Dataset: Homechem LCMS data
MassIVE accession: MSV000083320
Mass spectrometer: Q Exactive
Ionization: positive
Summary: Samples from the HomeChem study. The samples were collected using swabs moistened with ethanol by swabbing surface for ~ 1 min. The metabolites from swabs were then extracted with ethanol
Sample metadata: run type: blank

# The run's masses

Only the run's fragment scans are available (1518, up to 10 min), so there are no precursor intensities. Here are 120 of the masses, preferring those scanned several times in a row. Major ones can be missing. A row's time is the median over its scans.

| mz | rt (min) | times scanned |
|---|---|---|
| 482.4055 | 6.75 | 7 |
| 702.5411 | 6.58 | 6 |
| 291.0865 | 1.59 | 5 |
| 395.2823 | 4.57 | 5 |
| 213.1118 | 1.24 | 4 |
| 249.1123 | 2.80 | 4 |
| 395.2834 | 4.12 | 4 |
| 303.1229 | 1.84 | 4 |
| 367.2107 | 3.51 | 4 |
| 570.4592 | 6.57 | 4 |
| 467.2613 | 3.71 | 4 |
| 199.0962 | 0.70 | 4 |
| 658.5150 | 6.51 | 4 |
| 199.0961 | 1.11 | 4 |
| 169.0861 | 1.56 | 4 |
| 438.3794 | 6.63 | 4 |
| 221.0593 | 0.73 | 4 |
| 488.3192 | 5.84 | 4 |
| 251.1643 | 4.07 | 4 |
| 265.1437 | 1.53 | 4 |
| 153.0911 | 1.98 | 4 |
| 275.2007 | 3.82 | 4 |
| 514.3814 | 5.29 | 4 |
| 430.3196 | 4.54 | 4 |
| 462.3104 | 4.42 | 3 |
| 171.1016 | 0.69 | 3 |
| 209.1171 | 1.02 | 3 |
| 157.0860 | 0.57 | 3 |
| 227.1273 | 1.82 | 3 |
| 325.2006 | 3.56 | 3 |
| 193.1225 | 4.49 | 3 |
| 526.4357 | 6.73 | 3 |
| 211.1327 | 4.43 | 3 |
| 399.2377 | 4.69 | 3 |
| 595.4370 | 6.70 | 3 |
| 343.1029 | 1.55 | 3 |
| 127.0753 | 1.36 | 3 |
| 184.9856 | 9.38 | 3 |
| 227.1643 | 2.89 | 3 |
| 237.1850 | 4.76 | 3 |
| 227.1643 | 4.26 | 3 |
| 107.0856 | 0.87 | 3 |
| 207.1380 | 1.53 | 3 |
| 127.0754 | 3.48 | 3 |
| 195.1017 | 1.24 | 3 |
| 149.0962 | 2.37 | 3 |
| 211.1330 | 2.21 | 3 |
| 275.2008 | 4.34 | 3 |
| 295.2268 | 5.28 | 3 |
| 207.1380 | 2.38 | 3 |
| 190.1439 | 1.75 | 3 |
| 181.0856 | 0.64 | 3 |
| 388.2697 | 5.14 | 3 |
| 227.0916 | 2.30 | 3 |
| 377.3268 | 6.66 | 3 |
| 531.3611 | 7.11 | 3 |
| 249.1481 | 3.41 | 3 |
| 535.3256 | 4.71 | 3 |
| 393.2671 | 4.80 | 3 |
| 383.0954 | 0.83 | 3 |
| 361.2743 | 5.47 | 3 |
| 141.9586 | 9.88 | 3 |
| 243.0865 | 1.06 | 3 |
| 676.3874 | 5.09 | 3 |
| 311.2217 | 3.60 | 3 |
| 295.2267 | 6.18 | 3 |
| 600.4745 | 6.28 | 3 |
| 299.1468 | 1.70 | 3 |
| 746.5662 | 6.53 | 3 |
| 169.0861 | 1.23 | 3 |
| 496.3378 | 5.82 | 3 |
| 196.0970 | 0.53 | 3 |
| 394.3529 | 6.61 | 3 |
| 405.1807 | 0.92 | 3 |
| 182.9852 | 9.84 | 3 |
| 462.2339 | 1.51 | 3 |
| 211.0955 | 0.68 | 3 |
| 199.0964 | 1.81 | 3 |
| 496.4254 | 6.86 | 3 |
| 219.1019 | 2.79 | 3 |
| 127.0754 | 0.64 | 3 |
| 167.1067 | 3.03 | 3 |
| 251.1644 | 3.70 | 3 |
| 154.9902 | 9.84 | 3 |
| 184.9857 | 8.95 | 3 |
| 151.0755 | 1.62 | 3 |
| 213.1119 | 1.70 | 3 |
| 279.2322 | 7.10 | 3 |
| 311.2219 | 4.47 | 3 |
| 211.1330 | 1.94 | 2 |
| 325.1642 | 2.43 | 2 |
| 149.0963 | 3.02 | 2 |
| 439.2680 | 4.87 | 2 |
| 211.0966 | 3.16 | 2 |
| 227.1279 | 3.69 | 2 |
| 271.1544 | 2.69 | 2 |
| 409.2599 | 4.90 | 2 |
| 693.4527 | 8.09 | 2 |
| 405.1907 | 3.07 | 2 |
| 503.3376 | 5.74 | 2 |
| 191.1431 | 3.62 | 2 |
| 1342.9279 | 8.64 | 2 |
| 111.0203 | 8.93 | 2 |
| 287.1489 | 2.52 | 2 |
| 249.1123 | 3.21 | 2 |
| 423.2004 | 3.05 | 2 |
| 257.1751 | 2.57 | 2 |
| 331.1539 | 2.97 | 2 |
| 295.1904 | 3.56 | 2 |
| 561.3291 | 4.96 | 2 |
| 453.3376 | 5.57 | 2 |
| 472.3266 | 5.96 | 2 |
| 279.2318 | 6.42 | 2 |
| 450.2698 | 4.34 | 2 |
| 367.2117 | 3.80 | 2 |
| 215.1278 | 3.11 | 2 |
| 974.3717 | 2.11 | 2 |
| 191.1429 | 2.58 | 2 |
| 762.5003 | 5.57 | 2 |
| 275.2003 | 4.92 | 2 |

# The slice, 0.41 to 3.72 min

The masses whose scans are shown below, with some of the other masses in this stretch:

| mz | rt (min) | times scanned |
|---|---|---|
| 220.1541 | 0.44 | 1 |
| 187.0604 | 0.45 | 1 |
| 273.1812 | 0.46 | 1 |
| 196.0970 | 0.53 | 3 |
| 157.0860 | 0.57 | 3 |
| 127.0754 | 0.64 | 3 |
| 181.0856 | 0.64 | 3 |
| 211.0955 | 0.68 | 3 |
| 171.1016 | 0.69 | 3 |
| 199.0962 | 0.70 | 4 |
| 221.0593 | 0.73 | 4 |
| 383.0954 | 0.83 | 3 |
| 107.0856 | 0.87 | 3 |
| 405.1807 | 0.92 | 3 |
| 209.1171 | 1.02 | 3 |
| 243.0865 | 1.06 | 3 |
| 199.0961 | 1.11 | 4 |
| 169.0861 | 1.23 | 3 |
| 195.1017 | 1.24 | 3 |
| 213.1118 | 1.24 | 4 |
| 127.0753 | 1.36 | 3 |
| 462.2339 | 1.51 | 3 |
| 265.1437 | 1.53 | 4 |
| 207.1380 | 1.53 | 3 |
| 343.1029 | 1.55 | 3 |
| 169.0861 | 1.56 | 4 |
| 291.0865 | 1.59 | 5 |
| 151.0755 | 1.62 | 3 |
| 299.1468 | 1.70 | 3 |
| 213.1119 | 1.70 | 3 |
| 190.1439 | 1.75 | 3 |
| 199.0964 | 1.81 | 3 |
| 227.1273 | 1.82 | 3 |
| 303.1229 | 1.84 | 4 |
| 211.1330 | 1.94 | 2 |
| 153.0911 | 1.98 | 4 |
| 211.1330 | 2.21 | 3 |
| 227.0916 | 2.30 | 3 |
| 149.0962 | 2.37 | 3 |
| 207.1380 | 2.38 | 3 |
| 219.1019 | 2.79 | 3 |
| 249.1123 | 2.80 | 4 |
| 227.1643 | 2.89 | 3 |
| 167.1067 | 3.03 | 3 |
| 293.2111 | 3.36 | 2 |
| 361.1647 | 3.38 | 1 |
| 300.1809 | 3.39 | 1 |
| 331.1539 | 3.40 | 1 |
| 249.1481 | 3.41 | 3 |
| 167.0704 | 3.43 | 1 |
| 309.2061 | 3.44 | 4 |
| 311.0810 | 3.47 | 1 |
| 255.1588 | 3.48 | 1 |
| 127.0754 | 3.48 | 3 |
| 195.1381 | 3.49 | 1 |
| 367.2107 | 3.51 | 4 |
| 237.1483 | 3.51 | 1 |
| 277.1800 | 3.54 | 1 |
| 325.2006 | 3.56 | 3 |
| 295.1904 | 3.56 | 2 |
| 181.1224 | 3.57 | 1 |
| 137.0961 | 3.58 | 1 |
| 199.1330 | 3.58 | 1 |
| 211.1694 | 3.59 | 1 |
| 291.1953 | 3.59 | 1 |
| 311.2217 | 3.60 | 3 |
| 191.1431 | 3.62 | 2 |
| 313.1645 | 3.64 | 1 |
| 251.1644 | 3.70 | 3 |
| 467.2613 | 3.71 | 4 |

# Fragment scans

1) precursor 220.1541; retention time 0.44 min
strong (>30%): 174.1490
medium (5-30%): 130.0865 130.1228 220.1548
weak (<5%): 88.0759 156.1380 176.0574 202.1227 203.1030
Ion C10H22NO4+, likely [M+H]+ of C10H21NO4; structure open. (p = 1.00). Class: Carboxylic acids and derivatives.
Fragment ions:
  130.0865: C6H12NO2+ loss of C4H10O2
  130.1228: C7H16NO+ loss of C3H6O3
  174.1490: C9H20NO2+ loss of CH2O2
  220.1548: C10H22NO4+ precursor
Structure candidates for C10H21NO4 [M+H]+, most likely first:
  0.14 CC(C)CC(C(=O)O)N(CCO)CCO (in silico)
  0.05 CCC(C)C(C(=O)O)N(CCO)CCO (in silico)
  0.81 something else

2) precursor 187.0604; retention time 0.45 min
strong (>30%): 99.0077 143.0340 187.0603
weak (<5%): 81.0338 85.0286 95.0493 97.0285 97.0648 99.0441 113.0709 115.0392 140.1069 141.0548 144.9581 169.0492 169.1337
Composition C8H11O5+; not identified further. (p = 0.93).
Fragment ions:
  99.0077: C4H3O3+ loss of C4H8O2
  143.0340: C6H7O4+ loss of C2H4O
  187.0603: C8H11O5+ precursor

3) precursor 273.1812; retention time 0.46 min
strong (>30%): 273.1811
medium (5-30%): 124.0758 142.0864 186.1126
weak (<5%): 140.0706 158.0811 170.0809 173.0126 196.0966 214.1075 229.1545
Composition C13H25N2O4+; not identified further. (p = 0.99).
Fragment ions:
  124.0758: C7H10NO+
  140.0706: C7H10NO2+
  142.0864: C7H12NO2+
  158.0811: C7H12NO3+
  170.0809: C8H12NO3+
  186.1126: C9H16NO3+ loss of C4H9NO
  196.0966: C10H14NO3+
  214.1075: C10H16NO4+ loss of C3H9N
  229.1545: C11H21N2O3+ loss of C2H4O
  273.1811: C13H25N2O4+ precursor

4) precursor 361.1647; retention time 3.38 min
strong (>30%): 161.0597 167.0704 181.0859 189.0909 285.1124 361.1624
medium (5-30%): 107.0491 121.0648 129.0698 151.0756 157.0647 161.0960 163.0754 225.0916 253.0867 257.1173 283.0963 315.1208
Composition C20H25O6+; not identified further. (p = 1.00).
Fragment ions:
  107.0491: C7H7O+
  121.0648: C8H9O+
  129.0698: C10H9+
  151.0756: C9H11O2+
  157.0647: C11H9O+
  161.0597: C10H9O2+
  161.0960: C11H13O+
  163.0754: C10H11O2+
  167.0704: C9H11O3+
  181.0859: C10H13O3+
  189.0909: C12H13O2+
  225.0916: C15H13O2+
  257.1173: C16H17O3+
  283.0963: C17H15O4+
  285.1124: C17H17O4+ loss of C3H8O2
  361.1624: C20H25O6+ precursor

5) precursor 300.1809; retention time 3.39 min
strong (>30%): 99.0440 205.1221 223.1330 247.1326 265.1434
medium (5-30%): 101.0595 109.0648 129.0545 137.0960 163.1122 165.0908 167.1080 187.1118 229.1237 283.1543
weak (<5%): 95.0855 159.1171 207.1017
Ion C15H26NO5+, likely [M+NH4]+ of C15H22O5; structure open. (p = 0.99).
Fragment ions:
  95.0855: C7H11+
  99.0440: C5H7O2+
  101.0595: C5H9O2+
  109.0648: C7H9O+
  129.0545: C6H9O3+
  137.0960: C9H13O+
  159.1171: C12H15+
  163.1122: C11H15O+
  165.0908: C10H13O2+
  187.1118: C13H15O+
  205.1221: C13H17O2+
  207.1017: C12H15O3+
  223.1330: C13H19O3+ loss of C2H7NO2
  247.1326: C15H19O3+ loss of 2 H2O + NH3
  265.1434: C15H21O4+ loss of H2O + NH3
  283.1543: C15H23O5+ loss of NH3
Structure candidates for C15H22O5 [M+NH4]+, most likely first:
  0.13 2,5,8,11,14-Pentadecanepentone, CC(=O)CCC(=O)CCC(=O)CCC(=O)CCC(C)=O
  0.87 something else

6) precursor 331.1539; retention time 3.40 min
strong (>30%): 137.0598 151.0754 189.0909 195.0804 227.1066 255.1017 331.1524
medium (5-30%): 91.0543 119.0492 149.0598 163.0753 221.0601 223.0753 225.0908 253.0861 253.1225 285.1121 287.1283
Composition C19H23O5+; not identified further. (p = 1.00).
Fragment ions:
  91.0543: C7H7+
  119.0492: C8H7O+
  137.0598: C8H9O2+
  149.0598: C9H9O2+
  151.0754: C9H11O2+
  163.0753: C10H11O2+
  189.0909: C12H13O2+
  195.0804: C14H11O+
  225.0908: C15H13O2+
  227.1066: C15H15O2+
  253.0861: C16H13O3+
  253.1225: C17H17O2+ loss of C2H6O3
  255.1017: C16H15O3+ loss of C3H8O2
  285.1121: C17H17O4+ loss of C2H6O
  287.1283: C17H19O4+ loss of C2H4O
  331.1524: C19H23O5+ precursor

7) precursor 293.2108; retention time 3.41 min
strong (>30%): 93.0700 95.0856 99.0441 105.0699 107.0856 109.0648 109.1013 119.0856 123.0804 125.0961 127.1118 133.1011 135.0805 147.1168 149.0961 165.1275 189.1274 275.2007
Composition C18H29O3+; not identified further. (p = 1.00).
Fragment ions:
  93.0700: C7H9+
  95.0856: C7H11+
  99.0441: C5H7O2+
  105.0699: C8H9+
  107.0856: C8H11+
  109.0648: C7H9O+
  109.1013: C8H13+
  119.0856: C9H11+
  127.1118: C8H15O+
  147.1168: C11H15+
  149.0961: C10H13O+
  165.1275: C11H17O+
  189.1274: C13H17O+
  275.2007: C18H27O2+ loss of H2O

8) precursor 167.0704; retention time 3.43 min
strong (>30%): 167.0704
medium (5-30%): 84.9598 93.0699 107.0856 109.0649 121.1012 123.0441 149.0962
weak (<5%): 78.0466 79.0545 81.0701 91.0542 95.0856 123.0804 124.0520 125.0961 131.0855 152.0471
Composition C9H11O3+; not identified further. Possibly formed in the source. (p = 1.00).
Fragment ions:
  78.0466: C6H6+•
  79.0545: C6H7+ loss of C3H4O3
  81.0701: C6H9+ loss of C3H2O3
  91.0542: C7H7+ loss of C2H4O3
  93.0699: C7H9+ loss of C2H2O3
  95.0856: C7H11+ loss of C2O3
  109.0649: C7H9O+ loss of C2H2O2
  123.0441: C7H7O2+ loss of C2H4O
  124.0520: C7H8O2+•
  152.0471: C8H8O3+•
  167.0704: C9H11O3+ precursor

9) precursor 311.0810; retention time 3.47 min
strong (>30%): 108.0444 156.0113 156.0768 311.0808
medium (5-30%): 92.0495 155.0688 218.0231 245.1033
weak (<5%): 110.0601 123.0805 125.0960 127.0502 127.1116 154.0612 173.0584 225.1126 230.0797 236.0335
[M+H]+, C12H14N4O4S, COc1cc(NS(=O)(=O)c2ccc(N)cc2)nc(OC)n1, Sulfadimethoxine [level 2]. (Benzenoids / Benzene and substituted derivatives).
Fragment ions:
  92.0495: C6H6N+ (piece *c1ccc(N)cc1)
  108.0444: C6H6NO+
  110.0601: C6H8NO+
  127.0502: C5H7N2O2+
  154.0612: C6H8N3O2+ (piece *Nc1cc(OC)nc(OC)n1)
  156.0113: C6H6NO2S+ (piece *S(=O)(=O)c1ccc(N)cc1)
  156.0768: C6H10N3O2+ (piece *Nc1cc(OC)nc(OC)n1)
  218.0231: C6H8N3O4S+ (piece *S(=O)(=O)Nc1cc(OC)nc(OC)n1)
  245.1033: C12H13N4O2+ loss of H2O2S
  311.0808: C12H15N4O4S+ precursor

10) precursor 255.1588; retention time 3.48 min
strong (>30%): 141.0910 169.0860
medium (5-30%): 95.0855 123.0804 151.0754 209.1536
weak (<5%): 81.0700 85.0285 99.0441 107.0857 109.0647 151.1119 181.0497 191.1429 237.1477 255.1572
Composition C14H23O4+; not identified further. (p = 1.00).
Fragment ions:
  95.0855: C7H11+
  99.0441: C5H7O2+
  141.0910: C8H13O2+
  151.0754: C9H11O2+
  169.0860: C9H13O3+ loss of C5H10O
  209.1536: C13H21O2+ loss of CH2O2
  255.1572: C14H23O4+ precursor

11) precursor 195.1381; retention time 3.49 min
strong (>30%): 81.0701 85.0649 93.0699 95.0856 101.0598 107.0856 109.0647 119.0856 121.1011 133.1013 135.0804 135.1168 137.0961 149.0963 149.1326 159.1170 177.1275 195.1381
Composition C12H19O2+; not identified further. (p = 1.00).
Fragment ions:
  81.0701: C6H9+
  85.0649: C5H9O+
  93.0699: C7H9+
  95.0856: C7H11+
  101.0598: C5H9O2+ loss of C7H10
  107.0856: C8H11+ loss of C4H8O2
  109.0647: C7H9O+ loss of C5H10O
  119.0856: C9H11+ loss of C3H8O2
  135.1168: C10H15+ loss of C2H4O2
  137.0961: C9H13O+ loss of C3H6O
  149.0963: C10H13O+ loss of C2H6O
  149.1326: C11H17+ loss of CH2O2
  159.1170: C12H15+ loss of 2 H2O
  177.1275: C12H17O+ loss of H2O
  195.1381: C12H19O2+ precursor

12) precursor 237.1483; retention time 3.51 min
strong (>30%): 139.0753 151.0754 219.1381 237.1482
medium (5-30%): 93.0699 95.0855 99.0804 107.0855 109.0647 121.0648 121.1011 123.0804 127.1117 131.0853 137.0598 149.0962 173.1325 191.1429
Composition C14H21O3+; not identified further. (p = 1.00).
Fragment ions:
  93.0699: C7H9+
  95.0855: C7H11+
  99.0804: C6H11O+
  107.0855: C8H11+
  109.0647: C7H9O+
  121.0648: C8H9O+
  127.1117: C8H15O+
  131.0853: C10H11+
  137.0598: C8H9O2+
  139.0753: C8H11O2+ loss of C6H10O
  149.0962: C10H13O+ loss of C4H8O2
  151.0754: C9H11O2+ loss of C5H10O
  173.1325: C13H17+ loss of CH2O2 + H2O
  191.1429: C13H19O+ loss of CH2O2
  219.1381: C14H19O2+ loss of H2O
  237.1482: C14H21O3+ precursor

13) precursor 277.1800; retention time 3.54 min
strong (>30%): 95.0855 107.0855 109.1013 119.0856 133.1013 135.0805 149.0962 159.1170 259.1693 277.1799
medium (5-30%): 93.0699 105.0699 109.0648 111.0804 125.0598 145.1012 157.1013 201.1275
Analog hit: 7alpha-Hydroxydehydrocostus lactone | C=C1CCC2(O)C(=C)C(=O)OC2C2C(=C)CCC12 | [M+H]+ | delta +30.0470 | +C2H6. So [M+H]+ of C17H24O3. The formula is firmer than the structure.
Fragment ions:
  93.0699: C7H9+
  95.0855: C7H11+
  105.0699: C8H9+
  107.0855: C8H11+
  109.0648: C7H9O+
  109.1013: C8H13+
  119.0856: C9H11+
  145.1012: C11H13+
  149.0962: C10H13O+
  157.1013: C12H13+
  159.1170: C12H15+
  201.1275: C14H17O+ loss of C3H8O2
  259.1693: C17H23O2+ loss of H2O
  277.1799: C17H25O3+ precursor

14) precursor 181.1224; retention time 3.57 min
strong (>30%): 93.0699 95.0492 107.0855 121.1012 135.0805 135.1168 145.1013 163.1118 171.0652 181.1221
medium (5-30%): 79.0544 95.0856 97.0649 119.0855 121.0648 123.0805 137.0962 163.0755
Composition C11H17O2+; not identified further. (p = 1.00).
Fragment ions:
  79.0544: C6H7+
  93.0699: C7H9+ loss of C4H8O2
  95.0492: C6H7O+ loss of C5H10O
  95.0856: C7H11+ loss of C4H6O2
  97.0649: C6H9O+ loss of C5H8O
  107.0855: C8H11+ loss of C3H6O2
  119.0855: C9H11+ loss of C2H6O2
  121.0648: C8H9O+ loss of C3H8O
  135.1168: C10H15+ loss of CH2O2
  137.0962: C9H13O+ loss of C2H4O
  145.1013: C11H13+ loss of 2 H2O
  163.1118: C11H15O+ loss of H2O
  181.1221: C11H17O2+ precursor

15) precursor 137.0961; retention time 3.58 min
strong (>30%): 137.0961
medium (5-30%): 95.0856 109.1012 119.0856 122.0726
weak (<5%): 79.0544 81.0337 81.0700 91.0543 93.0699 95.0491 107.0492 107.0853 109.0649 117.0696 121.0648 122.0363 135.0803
Composition C9H13O+; not identified further. (p = 1.00).
Fragment ions:
  79.0544: C6H7+ loss of C3H6O
  81.0337: C5H5O+ loss of C4H8
  81.0700: C6H9+ loss of C3H4O
  91.0543: C7H7+ loss of C2H6O
  93.0699: C7H9+ loss of C2H4O
  95.0491: C6H7O+ loss of C3H6
  95.0856: C7H11+ loss of C2H2O
  107.0492: C7H7O+ loss of C2H6
  109.0649: C7H9O+ loss of C2H4
  109.1012: C8H13+ loss of CO
  119.0856: C9H11+ loss of H2O
  121.0648: C8H9O+ loss of CH4
  122.0726: C8H10O+•
  137.0961: C9H13O+ precursor

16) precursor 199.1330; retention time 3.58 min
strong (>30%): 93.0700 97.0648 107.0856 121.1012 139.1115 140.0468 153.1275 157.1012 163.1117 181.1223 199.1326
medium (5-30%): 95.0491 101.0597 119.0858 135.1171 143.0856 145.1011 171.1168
Composition C11H19O3+; not identified further. (p = 1.00).
Fragment ions:
  93.0700: C7H9+
  95.0491: C6H7O+
  97.0648: C6H9O+
  101.0597: C5H9O2+ loss of C6H10O
  107.0856: C8H11+ loss of C3H8O3
  119.0858: C9H11+
  135.1171: C10H15+ loss of CH2O2 + H2O
  139.1115: C9H15O+ loss of C2H4O2
  145.1011: C11H13+ loss of 3 H2O
  153.1275: C10H17O+ loss of CH2O2
  163.1117: C11H15O+ loss of 2 H2O
  181.1223: C11H17O2+ loss of H2O
  199.1326: C11H19O3+ precursor

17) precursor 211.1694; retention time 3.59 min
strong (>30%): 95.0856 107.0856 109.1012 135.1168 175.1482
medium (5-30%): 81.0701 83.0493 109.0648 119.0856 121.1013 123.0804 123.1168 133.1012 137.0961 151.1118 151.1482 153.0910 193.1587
Composition C13H23O2+; not identified further. (p = 1.00).
Fragment ions:
  81.0701: C6H9+
  83.0493: C5H7O+
  95.0856: C7H11+
  107.0856: C8H11+
  109.0648: C7H9O+
  109.1012: C8H13+
  123.1168: C9H15+ loss of C4H8O2
  135.1168: C10H15+ loss of C3H8O2
  137.0961: C9H13O+ loss of C4H10O
  151.1118: C10H15O+ loss of C3H8O
  151.1482: C11H19+ loss of C2H4O2
  153.0910: C9H13O2+ loss of C4H10
  175.1482: C13H19+ loss of 2 H2O
  193.1587: C13H21O+ loss of H2O

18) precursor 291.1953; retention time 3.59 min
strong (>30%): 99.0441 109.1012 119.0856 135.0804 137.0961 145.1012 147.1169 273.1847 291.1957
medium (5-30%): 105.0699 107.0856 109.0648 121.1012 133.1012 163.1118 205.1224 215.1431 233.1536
Level 3: related to the [M+H-H2O]+ ion of 7-methylidene-10-oxo-4-propan-2-ylundec-5-enoic acid, C=C(C=CC(CCC(=O)O)C(C)C)CCC(C)=O, with +C3H4O (+56.0262 Da). That gives C18H27O3+. Treat the relationship as a lead only.
Fragment ions:
  99.0441: C5H7O2+
  105.0699: C8H9+
  107.0856: C8H11+
  109.0648: C7H9O+
  109.1012: C8H13+
  119.0856: C9H11+
  137.0961: C9H13O+
  147.1169: C11H15+
  163.1118: C11H15O+
  215.1431: C15H19O+ loss of C3H8O2
  233.1536: C15H21O2+ loss of C3H6O
  273.1847: C18H25O2+ loss of H2O
  291.1957: C18H27O3+ precursor

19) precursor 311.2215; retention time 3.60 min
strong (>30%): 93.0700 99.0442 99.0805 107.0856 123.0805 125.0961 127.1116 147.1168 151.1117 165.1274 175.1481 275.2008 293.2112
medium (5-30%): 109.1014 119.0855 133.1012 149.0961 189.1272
Composition C18H31O4+; not identified further. (p = 1.00).
Fragment ions:
  93.0700: C7H9+
  99.0442: C5H7O2+
  99.0805: C6H11O+
  107.0856: C8H11+
  109.1014: C8H13+
  119.0855: C9H11+
  127.1116: C8H15O+
  147.1168: C11H15+
  149.0961: C10H13O+
  151.1117: C10H15O+
  165.1274: C11H17O+
  175.1481: C13H19+
  275.2008: C18H27O2+ loss of 2 H2O
  293.2112: C18H29O3+ loss of H2O

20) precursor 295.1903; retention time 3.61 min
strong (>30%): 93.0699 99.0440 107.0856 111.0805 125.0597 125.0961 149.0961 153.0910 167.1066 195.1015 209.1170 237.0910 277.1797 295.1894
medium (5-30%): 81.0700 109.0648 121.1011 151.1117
Composition C17H27O4+; not identified further. (p = 0.99).
Fragment ions:
  81.0700: C6H9+
  93.0699: C7H9+
  99.0440: C5H7O2+
  107.0856: C8H11+
  109.0648: C7H9O+
  111.0805: C7H11O+
  125.0597: C7H9O2+
  149.0961: C10H13O+
  151.1117: C10H15O+
  153.0910: C9H13O2+
  167.1066: C10H15O2+
  195.1015: C11H15O3+
  209.1170: C12H17O3+ loss of C5H10O
  277.1797: C17H25O3+ loss of H2O
  295.1894: C17H27O4+ precursor

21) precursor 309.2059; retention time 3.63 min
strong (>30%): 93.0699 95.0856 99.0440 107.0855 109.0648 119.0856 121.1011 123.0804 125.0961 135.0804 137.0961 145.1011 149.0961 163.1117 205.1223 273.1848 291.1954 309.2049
Composition C18H29O4+; not identified further. (p = 1.00).
Fragment ions:
  93.0699: C7H9+
  95.0856: C7H11+
  99.0440: C5H7O2+
  107.0855: C8H11+
  109.0648: C7H9O+
  119.0856: C9H11+
  137.0961: C9H13O+
  145.1011: C11H13+
  149.0961: C10H13O+
  163.1117: C11H15O+
  205.1223: C13H17O2+
  273.1848: C18H25O2+ loss of 2 H2O
  291.1954: C18H27O3+ loss of H2O
  309.2049: C18H29O4+ precursor

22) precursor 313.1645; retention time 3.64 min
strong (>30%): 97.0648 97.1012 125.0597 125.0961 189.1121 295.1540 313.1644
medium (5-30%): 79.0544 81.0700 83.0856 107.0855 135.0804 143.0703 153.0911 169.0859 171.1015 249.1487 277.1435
Composition C16H25O6+; not identified further. (p = 0.98).
Fragment ions:
  79.0544: C6H7+
  81.0700: C6H9+
  83.0856: C6H11+
  97.0648: C6H9O+
  97.1012: C7H13+
  107.0855: C8H11+
  125.0597: C7H9O2+
  143.0703: C7H11O3+
  153.0911: C9H13O2+
  169.0859: C9H13O3+
  171.1015: C9H15O3+
  189.1121: C9H17O4+
  249.1487: C15H21O3+ loss of CH2O2 + H2O
  277.1435: C16H21O4+ loss of 2 H2O
  295.1540: C16H23O5+ loss of H2O
  313.1644: C16H25O6+ precursor

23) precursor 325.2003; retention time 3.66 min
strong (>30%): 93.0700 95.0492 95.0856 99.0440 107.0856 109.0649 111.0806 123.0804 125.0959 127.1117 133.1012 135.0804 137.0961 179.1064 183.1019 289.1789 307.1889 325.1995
Composition C18H29O5+; not identified further. (p = 0.92).
Fragment ions:
  93.0700: C7H9+
  95.0492: C6H7O+
  95.0856: C7H11+
  99.0440: C5H7O2+
  107.0856: C8H11+
  109.0649: C7H9O+
  111.0806: C7H11O+
  127.1117: C8H15O+
  137.0961: C9H13O+
  179.1064: C11H15O2+
  183.1019: C10H15O3+
  289.1789: C18H25O3+ loss of 2 H2O
  325.1995: C18H29O5+ precursor

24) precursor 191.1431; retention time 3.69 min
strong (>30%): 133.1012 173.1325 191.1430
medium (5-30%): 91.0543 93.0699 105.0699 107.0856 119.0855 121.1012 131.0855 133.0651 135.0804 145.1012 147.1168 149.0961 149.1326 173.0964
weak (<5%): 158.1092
Composition C13H19O+; not identified further. (p = 1.00).
Fragment ions:
  91.0543: C7H7+
  93.0699: C7H9+ loss of C6H10O
  105.0699: C8H9+ loss of C5H10O
  107.0856: C8H11+ loss of C5H8O
  119.0855: C9H11+ loss of C4H8O
  131.0855: C10H11+ loss of C3H8O
  133.0651: C9H9O+ loss of C4H10
  145.1012: C11H13+ loss of C2H6O
  147.1168: C11H15+ loss of C2H4O
  149.0961: C10H13O+ loss of C3H6
  149.1326: C11H17+ loss of C2H2O
  173.1325: C13H17+ loss of H2O
  191.1430: C13H19O+ precursor

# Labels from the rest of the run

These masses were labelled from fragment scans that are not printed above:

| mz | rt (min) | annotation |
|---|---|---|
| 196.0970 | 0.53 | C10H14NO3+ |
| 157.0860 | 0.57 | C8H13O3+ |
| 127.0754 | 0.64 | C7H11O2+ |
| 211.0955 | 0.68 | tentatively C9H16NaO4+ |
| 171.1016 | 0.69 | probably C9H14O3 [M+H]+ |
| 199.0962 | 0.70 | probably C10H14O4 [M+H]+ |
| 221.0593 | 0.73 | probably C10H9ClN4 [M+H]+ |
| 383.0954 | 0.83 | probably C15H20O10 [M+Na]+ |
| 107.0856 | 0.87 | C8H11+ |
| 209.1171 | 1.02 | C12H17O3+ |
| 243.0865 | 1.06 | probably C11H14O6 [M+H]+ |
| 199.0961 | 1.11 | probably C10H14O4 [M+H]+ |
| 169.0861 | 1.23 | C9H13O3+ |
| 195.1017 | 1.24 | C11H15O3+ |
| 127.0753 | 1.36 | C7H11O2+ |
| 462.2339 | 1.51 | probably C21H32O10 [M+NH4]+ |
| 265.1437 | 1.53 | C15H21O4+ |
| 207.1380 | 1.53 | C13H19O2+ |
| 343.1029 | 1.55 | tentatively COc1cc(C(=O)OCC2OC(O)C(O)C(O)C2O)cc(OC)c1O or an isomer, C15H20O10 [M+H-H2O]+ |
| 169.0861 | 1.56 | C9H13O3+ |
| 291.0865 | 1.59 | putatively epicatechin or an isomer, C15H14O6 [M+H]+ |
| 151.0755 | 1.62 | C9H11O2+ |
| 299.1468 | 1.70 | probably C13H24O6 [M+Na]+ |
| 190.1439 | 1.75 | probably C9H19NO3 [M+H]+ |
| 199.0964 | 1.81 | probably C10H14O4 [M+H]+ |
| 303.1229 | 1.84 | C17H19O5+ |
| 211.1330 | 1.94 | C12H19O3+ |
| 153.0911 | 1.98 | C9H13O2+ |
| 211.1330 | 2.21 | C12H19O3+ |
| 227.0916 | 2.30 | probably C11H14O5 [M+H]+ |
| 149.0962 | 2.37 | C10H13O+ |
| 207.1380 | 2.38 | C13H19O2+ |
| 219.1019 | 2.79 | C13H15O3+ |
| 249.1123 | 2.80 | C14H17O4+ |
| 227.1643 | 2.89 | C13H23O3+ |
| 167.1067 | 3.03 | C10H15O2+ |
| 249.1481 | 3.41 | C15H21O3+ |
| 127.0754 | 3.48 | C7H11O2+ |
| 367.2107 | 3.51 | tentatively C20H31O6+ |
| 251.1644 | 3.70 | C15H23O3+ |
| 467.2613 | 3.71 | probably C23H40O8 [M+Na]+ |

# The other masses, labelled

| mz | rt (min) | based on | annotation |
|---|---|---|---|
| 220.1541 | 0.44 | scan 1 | probably C10H21NO4 [M+H]+ |
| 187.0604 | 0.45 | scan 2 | C8H11O5+ |
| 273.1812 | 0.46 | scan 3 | C13H25N2O4+ |
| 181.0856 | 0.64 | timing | probably [M+H-H2O]+ of the molecule that gives 199.0962 (C10H14O4) |
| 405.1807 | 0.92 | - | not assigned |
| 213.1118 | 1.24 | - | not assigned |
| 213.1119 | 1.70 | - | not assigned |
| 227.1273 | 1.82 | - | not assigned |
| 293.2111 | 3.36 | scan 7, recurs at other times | C18H29O3+ (perhaps background, or a peak's tail) |
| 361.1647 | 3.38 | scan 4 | C20H25O6+ |
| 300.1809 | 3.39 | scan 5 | probably C15H22O5 [M+NH4]+ |
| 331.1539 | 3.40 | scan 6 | C19H23O5+ |
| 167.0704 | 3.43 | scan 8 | C9H11O3+ |
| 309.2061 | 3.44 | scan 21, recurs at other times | C18H29O4+ (perhaps background, or a peak's tail) |
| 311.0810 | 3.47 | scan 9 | putatively Sulfadimethoxine, C12H14N4O4S [M+H]+, often an added standard |
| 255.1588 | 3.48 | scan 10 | C14H23O4+ |
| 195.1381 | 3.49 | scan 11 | C12H19O2+ |
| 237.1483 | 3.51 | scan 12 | C14H21O3+ |
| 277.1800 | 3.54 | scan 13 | probably C17H24O3 [M+H]+ |
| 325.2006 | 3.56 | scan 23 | C18H29O5+ |
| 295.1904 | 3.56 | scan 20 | C17H27O4+ |
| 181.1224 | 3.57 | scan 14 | C11H17O2+ |
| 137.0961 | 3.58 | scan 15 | C9H13O+ |
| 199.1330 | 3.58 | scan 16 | C11H19O3+ |
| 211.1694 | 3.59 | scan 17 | C13H23O2+ |
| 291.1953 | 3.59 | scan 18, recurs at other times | C18H27O3+ (perhaps background, or a peak's tail) |
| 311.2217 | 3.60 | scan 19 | C18H31O4+ |
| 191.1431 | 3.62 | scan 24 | C13H19O+ |
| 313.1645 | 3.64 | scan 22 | C16H25O6+ |

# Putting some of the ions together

- At 0.70 min, 2 masses probably come from one molecule, C10H14O4: 199.0962 [M+H]+ and 181.0856 [M+H-H2O]+.